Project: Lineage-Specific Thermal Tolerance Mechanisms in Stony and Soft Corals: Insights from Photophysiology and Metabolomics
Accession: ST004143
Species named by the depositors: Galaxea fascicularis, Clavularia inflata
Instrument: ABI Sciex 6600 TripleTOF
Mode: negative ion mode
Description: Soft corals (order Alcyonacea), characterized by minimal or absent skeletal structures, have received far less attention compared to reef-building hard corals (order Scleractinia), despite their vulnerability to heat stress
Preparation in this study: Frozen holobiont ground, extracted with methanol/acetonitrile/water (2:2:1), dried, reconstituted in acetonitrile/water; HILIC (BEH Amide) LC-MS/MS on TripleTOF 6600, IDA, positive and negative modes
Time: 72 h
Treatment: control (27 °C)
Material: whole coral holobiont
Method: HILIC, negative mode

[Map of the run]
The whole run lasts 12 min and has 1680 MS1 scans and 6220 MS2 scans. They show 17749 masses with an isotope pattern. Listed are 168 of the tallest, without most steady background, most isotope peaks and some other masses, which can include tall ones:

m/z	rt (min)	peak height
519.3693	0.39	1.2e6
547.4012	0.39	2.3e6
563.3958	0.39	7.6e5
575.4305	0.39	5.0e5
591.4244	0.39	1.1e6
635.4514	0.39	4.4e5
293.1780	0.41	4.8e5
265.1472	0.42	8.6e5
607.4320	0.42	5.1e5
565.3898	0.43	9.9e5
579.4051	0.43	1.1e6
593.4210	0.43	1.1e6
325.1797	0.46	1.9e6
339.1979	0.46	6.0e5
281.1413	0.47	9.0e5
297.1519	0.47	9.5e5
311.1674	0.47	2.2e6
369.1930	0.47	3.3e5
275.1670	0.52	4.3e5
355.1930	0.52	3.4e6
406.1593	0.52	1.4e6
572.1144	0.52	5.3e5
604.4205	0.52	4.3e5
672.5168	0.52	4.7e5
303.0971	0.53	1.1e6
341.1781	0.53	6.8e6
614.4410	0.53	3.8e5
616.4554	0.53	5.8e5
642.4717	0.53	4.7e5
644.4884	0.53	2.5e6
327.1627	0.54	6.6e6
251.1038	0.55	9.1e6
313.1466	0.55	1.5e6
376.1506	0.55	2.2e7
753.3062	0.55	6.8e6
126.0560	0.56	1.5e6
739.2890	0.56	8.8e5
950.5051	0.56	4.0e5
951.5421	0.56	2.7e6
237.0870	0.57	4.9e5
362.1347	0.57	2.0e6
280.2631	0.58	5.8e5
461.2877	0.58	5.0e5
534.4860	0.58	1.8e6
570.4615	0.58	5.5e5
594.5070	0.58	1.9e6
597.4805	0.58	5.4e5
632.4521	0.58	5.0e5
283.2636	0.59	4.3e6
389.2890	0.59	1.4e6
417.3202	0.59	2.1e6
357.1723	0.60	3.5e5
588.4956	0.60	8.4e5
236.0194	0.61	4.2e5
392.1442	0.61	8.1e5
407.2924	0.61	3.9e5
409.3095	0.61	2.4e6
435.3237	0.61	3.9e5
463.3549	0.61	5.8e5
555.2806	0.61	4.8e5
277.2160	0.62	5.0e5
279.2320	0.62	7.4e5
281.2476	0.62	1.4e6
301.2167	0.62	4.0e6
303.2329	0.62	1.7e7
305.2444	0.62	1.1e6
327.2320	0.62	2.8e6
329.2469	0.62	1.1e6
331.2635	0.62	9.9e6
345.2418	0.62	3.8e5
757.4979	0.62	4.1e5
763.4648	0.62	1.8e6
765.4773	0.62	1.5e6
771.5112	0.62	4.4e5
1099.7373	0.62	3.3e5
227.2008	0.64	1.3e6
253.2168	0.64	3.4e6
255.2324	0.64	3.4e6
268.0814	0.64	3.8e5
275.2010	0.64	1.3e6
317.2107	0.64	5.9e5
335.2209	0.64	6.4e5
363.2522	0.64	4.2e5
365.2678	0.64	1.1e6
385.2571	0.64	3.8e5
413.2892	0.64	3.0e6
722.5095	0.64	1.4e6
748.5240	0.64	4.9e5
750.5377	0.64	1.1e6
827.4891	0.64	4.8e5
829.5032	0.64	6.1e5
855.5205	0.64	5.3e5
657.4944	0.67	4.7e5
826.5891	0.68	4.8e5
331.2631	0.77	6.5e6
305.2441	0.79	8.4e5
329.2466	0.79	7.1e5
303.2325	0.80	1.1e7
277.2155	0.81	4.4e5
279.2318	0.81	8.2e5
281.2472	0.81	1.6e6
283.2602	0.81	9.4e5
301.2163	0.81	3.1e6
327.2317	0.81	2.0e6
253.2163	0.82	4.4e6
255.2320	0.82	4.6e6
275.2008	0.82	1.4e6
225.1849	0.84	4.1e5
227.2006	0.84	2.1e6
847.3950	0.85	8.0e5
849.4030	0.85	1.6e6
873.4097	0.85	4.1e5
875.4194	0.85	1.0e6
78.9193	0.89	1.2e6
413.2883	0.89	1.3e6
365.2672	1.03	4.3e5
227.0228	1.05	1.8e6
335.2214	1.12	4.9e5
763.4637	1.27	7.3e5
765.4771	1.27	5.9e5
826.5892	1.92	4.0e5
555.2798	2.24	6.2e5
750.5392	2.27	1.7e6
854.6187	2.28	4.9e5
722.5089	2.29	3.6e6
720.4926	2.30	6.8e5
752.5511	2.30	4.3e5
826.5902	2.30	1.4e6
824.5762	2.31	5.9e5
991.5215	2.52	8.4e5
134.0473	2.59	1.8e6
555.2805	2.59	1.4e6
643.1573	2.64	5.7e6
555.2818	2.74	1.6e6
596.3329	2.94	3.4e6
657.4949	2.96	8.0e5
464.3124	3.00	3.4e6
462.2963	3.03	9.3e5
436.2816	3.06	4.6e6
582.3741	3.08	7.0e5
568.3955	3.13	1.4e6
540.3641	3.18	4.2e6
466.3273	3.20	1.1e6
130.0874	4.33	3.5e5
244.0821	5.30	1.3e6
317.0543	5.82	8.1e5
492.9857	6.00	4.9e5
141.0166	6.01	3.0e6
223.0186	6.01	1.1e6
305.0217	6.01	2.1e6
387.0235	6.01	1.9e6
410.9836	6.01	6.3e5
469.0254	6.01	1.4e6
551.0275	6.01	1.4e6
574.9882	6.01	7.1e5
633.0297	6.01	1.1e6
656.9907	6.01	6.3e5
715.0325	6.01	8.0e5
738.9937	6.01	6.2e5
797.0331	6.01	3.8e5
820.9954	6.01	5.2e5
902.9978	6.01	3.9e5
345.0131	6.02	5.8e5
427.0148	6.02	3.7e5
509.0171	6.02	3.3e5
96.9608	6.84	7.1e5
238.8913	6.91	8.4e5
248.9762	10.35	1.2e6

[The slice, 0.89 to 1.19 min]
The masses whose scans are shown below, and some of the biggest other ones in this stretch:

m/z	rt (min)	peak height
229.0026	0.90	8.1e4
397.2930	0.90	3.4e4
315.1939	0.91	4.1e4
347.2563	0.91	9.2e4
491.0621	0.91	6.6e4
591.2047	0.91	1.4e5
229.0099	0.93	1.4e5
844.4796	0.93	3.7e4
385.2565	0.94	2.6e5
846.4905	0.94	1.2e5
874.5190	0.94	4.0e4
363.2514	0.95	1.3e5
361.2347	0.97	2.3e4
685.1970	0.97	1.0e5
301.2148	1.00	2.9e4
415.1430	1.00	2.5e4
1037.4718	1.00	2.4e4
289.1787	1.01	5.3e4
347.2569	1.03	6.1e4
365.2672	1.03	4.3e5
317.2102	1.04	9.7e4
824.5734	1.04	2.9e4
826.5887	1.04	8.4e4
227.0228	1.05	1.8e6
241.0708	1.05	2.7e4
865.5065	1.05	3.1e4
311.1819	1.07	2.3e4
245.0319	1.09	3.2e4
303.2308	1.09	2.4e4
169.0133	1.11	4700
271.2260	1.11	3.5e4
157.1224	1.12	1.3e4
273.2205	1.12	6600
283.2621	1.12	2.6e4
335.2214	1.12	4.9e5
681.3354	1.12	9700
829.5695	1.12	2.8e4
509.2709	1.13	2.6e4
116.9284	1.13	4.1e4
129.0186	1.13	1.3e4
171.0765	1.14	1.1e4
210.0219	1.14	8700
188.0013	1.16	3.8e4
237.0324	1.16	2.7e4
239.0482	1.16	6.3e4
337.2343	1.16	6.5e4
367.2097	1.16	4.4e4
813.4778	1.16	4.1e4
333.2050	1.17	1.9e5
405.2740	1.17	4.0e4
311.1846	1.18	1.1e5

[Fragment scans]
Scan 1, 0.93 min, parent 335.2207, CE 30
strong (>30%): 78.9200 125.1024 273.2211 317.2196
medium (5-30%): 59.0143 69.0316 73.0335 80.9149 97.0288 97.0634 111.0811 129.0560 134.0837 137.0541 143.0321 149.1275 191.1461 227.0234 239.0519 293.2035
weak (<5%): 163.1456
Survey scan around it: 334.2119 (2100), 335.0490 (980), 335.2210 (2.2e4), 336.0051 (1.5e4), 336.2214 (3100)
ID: Composition C20H31O4-; not identified further. A better scan would help confirm this. Some main peaks are unassigned, so the spectrum may be mixed.

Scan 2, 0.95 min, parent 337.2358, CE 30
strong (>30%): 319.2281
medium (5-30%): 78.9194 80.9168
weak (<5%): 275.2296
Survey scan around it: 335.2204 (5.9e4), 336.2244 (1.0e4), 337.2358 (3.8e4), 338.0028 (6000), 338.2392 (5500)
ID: C20H33O4-; most likely C20H34O4 as [M-H]-. No structure assigned. A better scan would help confirm this.

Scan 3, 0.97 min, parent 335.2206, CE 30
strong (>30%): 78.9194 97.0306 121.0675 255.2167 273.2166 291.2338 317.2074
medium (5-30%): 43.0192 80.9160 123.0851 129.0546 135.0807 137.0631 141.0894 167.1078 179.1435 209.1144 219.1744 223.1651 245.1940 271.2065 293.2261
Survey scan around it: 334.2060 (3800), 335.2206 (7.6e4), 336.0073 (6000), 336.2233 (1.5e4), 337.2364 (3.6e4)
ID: Ion formula probably C20H31O4-. Some main peaks are unassigned, so the spectrum may be mixed.

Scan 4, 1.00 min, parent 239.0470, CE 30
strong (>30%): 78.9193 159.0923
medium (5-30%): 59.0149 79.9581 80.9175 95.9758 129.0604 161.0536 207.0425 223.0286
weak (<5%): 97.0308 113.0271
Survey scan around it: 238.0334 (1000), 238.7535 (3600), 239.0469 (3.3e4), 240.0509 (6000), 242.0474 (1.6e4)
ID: [M-H]- of C10H12N2O3S, probably 2-(1H-indol-3-yl)ethylsulfamic acid, O=S(=O)(O)NCCc1c[nH]c2ccccc12. Likely class: Indoles and derivatives.
Ranked candidates for C10H12N2O3S [M-H]-:
0.73 2-(1H-indol-3-yl)ethylsulfamic acid, O=S(=O)(O)NCCc1c[nH]c2ccccc12
0.27 not listed

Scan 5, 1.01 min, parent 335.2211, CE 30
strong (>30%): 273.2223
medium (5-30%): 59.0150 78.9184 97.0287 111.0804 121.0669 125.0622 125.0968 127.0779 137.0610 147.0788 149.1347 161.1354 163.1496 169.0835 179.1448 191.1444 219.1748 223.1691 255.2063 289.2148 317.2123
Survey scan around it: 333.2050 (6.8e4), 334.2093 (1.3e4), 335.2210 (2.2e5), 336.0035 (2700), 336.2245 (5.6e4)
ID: Composition C20H31O4-; not identified further.

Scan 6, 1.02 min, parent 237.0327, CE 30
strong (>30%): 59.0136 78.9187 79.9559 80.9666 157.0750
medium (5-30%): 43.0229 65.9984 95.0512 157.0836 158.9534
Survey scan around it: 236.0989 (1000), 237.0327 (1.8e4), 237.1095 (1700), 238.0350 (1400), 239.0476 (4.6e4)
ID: Likely inorganic or metal-containing ion. A better scan would help confirm this.

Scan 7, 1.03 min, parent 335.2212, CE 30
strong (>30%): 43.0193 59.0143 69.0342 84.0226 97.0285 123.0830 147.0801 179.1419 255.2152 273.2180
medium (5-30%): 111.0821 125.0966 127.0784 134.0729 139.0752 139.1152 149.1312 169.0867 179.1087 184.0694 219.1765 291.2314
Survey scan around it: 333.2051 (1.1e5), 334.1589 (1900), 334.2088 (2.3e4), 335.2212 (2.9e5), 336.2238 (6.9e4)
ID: Composition C20H31O4-; not identified further. Likely class: Fatty Acyls.

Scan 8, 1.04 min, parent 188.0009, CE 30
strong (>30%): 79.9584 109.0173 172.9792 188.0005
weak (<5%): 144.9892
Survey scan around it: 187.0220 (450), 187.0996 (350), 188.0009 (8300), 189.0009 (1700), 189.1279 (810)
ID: C6H6NO4S-; most likely C6H7NO4S as [M-H]-. No structure assigned.
Ranked candidates for C6H7NO4S [M-H]-:
0.22 5-methoxypyridine-3-sulfonic acid, COc1cncc(S(=O)(=O)O)c1
0.17 6-methoxypyridine-3-sulfonic acid, COc1ccc(S(=O)(=O)O)cn1
0.61 not listed

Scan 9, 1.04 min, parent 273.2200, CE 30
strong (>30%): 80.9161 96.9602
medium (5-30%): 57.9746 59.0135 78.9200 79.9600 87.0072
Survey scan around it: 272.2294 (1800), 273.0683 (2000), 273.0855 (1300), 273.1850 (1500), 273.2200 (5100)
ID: Composition C19H29O-; not identified further. Possibly formed in the source. Some main peaks are unassigned, so the spectrum may be mixed. The spectrum may be mixed.

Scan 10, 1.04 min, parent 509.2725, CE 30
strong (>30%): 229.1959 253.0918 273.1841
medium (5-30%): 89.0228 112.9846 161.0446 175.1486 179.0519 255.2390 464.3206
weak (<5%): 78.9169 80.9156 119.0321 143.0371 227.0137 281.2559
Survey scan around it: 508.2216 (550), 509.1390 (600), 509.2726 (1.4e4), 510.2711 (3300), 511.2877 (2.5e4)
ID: Probably MGMG 18:5, C27H42O9, as [M-H]-.

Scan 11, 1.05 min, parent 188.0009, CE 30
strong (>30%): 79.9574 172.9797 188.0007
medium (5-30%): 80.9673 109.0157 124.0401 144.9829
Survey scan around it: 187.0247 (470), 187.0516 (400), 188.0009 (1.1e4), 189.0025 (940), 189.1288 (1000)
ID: C6H6NO4S-; most likely C6H7NO4S as [M-H]-. No structure assigned.
Ranked candidates for C6H7NO4S [M-H]-:
0.22 5-methoxypyridine-3-sulfonic acid, COc1cncc(S(=O)(=O)O)c1
0.17 6-methoxypyridine-3-sulfonic acid, COc1ccc(S(=O)(=O)O)cn1
0.61 not listed

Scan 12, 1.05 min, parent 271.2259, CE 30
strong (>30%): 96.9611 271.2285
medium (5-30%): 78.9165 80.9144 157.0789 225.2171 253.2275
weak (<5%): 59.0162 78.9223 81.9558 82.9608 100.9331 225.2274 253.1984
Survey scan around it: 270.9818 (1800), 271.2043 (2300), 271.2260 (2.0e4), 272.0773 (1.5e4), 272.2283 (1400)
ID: Ion formula probably C16H31O3-. A better scan would help confirm this.

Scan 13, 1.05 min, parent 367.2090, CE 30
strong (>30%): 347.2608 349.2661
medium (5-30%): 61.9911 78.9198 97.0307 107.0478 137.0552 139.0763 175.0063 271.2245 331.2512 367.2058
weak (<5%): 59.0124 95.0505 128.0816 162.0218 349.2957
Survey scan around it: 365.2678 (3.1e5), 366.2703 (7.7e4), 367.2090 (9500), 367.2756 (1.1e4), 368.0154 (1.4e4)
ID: Composition C20H31O6-; not identified further. A better scan would help confirm this. Some main peaks are unassigned, so the spectrum may be mixed. The spectrum may be mixed.

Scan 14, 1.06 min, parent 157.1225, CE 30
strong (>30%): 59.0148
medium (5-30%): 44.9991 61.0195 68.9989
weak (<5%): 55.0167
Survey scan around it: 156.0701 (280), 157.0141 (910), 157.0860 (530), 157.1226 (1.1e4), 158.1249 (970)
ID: C9H17O2-; most likely C9H18O2 as [M-H]-. No structure assigned.
Ranked candidates for C9H18O2 [M-H]-:
0.32 Heptyl acetate, CCCCCCCOC(C)=O
0.68 not listed

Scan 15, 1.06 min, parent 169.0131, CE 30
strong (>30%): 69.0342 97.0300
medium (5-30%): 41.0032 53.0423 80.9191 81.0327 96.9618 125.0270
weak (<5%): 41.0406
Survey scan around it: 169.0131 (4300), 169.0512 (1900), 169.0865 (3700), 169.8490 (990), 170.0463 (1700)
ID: C7H5O5-; most likely C7H6O5 as [M-H]-. No structure assigned.

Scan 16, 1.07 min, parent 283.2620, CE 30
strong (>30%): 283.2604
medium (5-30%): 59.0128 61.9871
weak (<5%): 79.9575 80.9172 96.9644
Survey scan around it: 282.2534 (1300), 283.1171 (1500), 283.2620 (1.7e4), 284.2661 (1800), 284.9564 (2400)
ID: Composition C18H35O2-; not identified further.

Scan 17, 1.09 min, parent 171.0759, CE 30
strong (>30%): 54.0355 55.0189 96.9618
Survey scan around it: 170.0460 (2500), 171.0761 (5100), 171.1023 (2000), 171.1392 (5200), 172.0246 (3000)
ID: Composition C7H11N2O3-; not identified further. A better scan would help confirm this. The spectrum may be mixed.

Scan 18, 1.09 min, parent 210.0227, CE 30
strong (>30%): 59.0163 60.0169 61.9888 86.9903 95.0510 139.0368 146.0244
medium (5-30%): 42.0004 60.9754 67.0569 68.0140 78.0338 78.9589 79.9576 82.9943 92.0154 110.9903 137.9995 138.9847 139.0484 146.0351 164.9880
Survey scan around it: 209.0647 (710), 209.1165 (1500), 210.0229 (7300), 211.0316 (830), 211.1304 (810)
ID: Ion formula probably C9H8NO3S-. A better scan would help confirm this. Some main peaks are unassigned, so the spectrum may be mixed.

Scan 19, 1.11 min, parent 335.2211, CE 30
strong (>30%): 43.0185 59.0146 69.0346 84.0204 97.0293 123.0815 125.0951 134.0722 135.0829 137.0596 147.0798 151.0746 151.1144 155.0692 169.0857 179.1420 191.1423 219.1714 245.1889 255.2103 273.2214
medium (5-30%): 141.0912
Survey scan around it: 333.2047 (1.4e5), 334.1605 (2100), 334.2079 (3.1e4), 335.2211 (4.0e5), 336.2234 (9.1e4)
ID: Composition C20H31O4-; not identified further.

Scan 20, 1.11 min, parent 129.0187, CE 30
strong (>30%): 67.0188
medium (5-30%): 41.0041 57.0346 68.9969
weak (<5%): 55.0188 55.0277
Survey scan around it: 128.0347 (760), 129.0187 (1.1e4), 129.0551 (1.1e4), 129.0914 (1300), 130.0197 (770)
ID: C5H5O4-; most likely C5H6O4 as [M-H]-. No structure assigned.
Ranked candidates for C5H6O4 [M-H]-:
0.07 4,5-Dioxopentanoic acid, O=CC(=O)CCC(=O)O
0.05 2-hydroxy-4-oxopent-2-enoic acid, CC(=O)C=C(O)C(=O)O
0.04 2-hydroxy-3-(hydroxymethyl)-2H-furan-5-one, O=C1C=C(CO)C(O)O1
0.03 C=C(C=O)C(O)C(=O)O (in silico)
0.81 not listed

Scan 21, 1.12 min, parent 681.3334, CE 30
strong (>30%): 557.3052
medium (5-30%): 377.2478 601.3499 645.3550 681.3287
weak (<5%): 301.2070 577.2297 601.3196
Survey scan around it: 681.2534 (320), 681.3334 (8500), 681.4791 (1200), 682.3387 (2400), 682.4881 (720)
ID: Tentative formulas, best first: C41H49ClF3O3-, score 0.14. Mass differences fit HCl to 645.3550.

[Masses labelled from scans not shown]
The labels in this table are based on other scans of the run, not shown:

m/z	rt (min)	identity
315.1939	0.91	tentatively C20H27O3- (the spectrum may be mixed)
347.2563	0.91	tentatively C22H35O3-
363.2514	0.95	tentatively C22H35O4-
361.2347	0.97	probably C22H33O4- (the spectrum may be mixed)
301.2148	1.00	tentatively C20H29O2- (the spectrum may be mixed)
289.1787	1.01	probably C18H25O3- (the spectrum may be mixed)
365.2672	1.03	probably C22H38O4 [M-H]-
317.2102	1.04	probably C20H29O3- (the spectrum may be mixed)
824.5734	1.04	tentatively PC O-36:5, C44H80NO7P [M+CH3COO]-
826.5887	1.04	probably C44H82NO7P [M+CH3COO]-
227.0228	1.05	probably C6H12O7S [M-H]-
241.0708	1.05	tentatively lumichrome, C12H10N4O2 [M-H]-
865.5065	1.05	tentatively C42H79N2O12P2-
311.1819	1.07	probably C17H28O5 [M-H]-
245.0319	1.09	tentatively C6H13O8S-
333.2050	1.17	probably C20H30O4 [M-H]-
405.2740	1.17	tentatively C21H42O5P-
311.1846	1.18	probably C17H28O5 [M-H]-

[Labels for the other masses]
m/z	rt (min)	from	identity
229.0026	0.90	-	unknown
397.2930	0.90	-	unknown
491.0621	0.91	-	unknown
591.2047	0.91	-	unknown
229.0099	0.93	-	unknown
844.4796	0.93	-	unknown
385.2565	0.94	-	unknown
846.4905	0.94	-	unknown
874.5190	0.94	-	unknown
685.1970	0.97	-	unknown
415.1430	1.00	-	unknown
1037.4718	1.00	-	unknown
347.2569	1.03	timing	probably [M-H-H2O]- of the molecule that gives 365.2672 (C22H38O4)
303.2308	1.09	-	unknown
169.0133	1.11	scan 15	probably C7H6O5 [M-H]-
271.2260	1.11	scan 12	tentatively C16H31O3-
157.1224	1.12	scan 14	probably C9H18O2 [M-H]-
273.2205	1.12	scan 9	probably C19H29O- (the spectrum may be mixed)
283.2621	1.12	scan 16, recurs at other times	probably C18H35O2- (perhaps background, or a peak's tail)
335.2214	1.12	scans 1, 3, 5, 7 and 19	probably C20H31O4- (the spectrum may be mixed)
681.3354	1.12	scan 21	unknown
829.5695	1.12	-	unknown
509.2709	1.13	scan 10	likely MGMG 18:5, C27H42O9 [M-H]-
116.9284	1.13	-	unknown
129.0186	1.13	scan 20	probably C5H6O4 [M-H]-
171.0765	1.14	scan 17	probably C7H11N2O3- (the spectrum may be mixed)
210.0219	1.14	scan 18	tentatively C9H8NO3S- (the spectrum may be mixed)
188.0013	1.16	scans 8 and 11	probably C6H7NO4S [M-H]-
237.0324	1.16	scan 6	probably an inorganic or metal-containing ion
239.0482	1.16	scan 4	likely 2-(1H-indol-3-yl)ethylsulfamic acid, C10H12N2O3S [M-H]-
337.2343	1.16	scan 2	probably C20H34O4 [M-H]-
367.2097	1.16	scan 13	probably C20H31O6- (the spectrum may be mixed)
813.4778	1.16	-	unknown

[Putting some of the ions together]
- At 1.03 min, 2 masses probably come from one molecule, C22H38O4: 365.2672 [M-H]- and 347.2569 [M-H-H2O]-.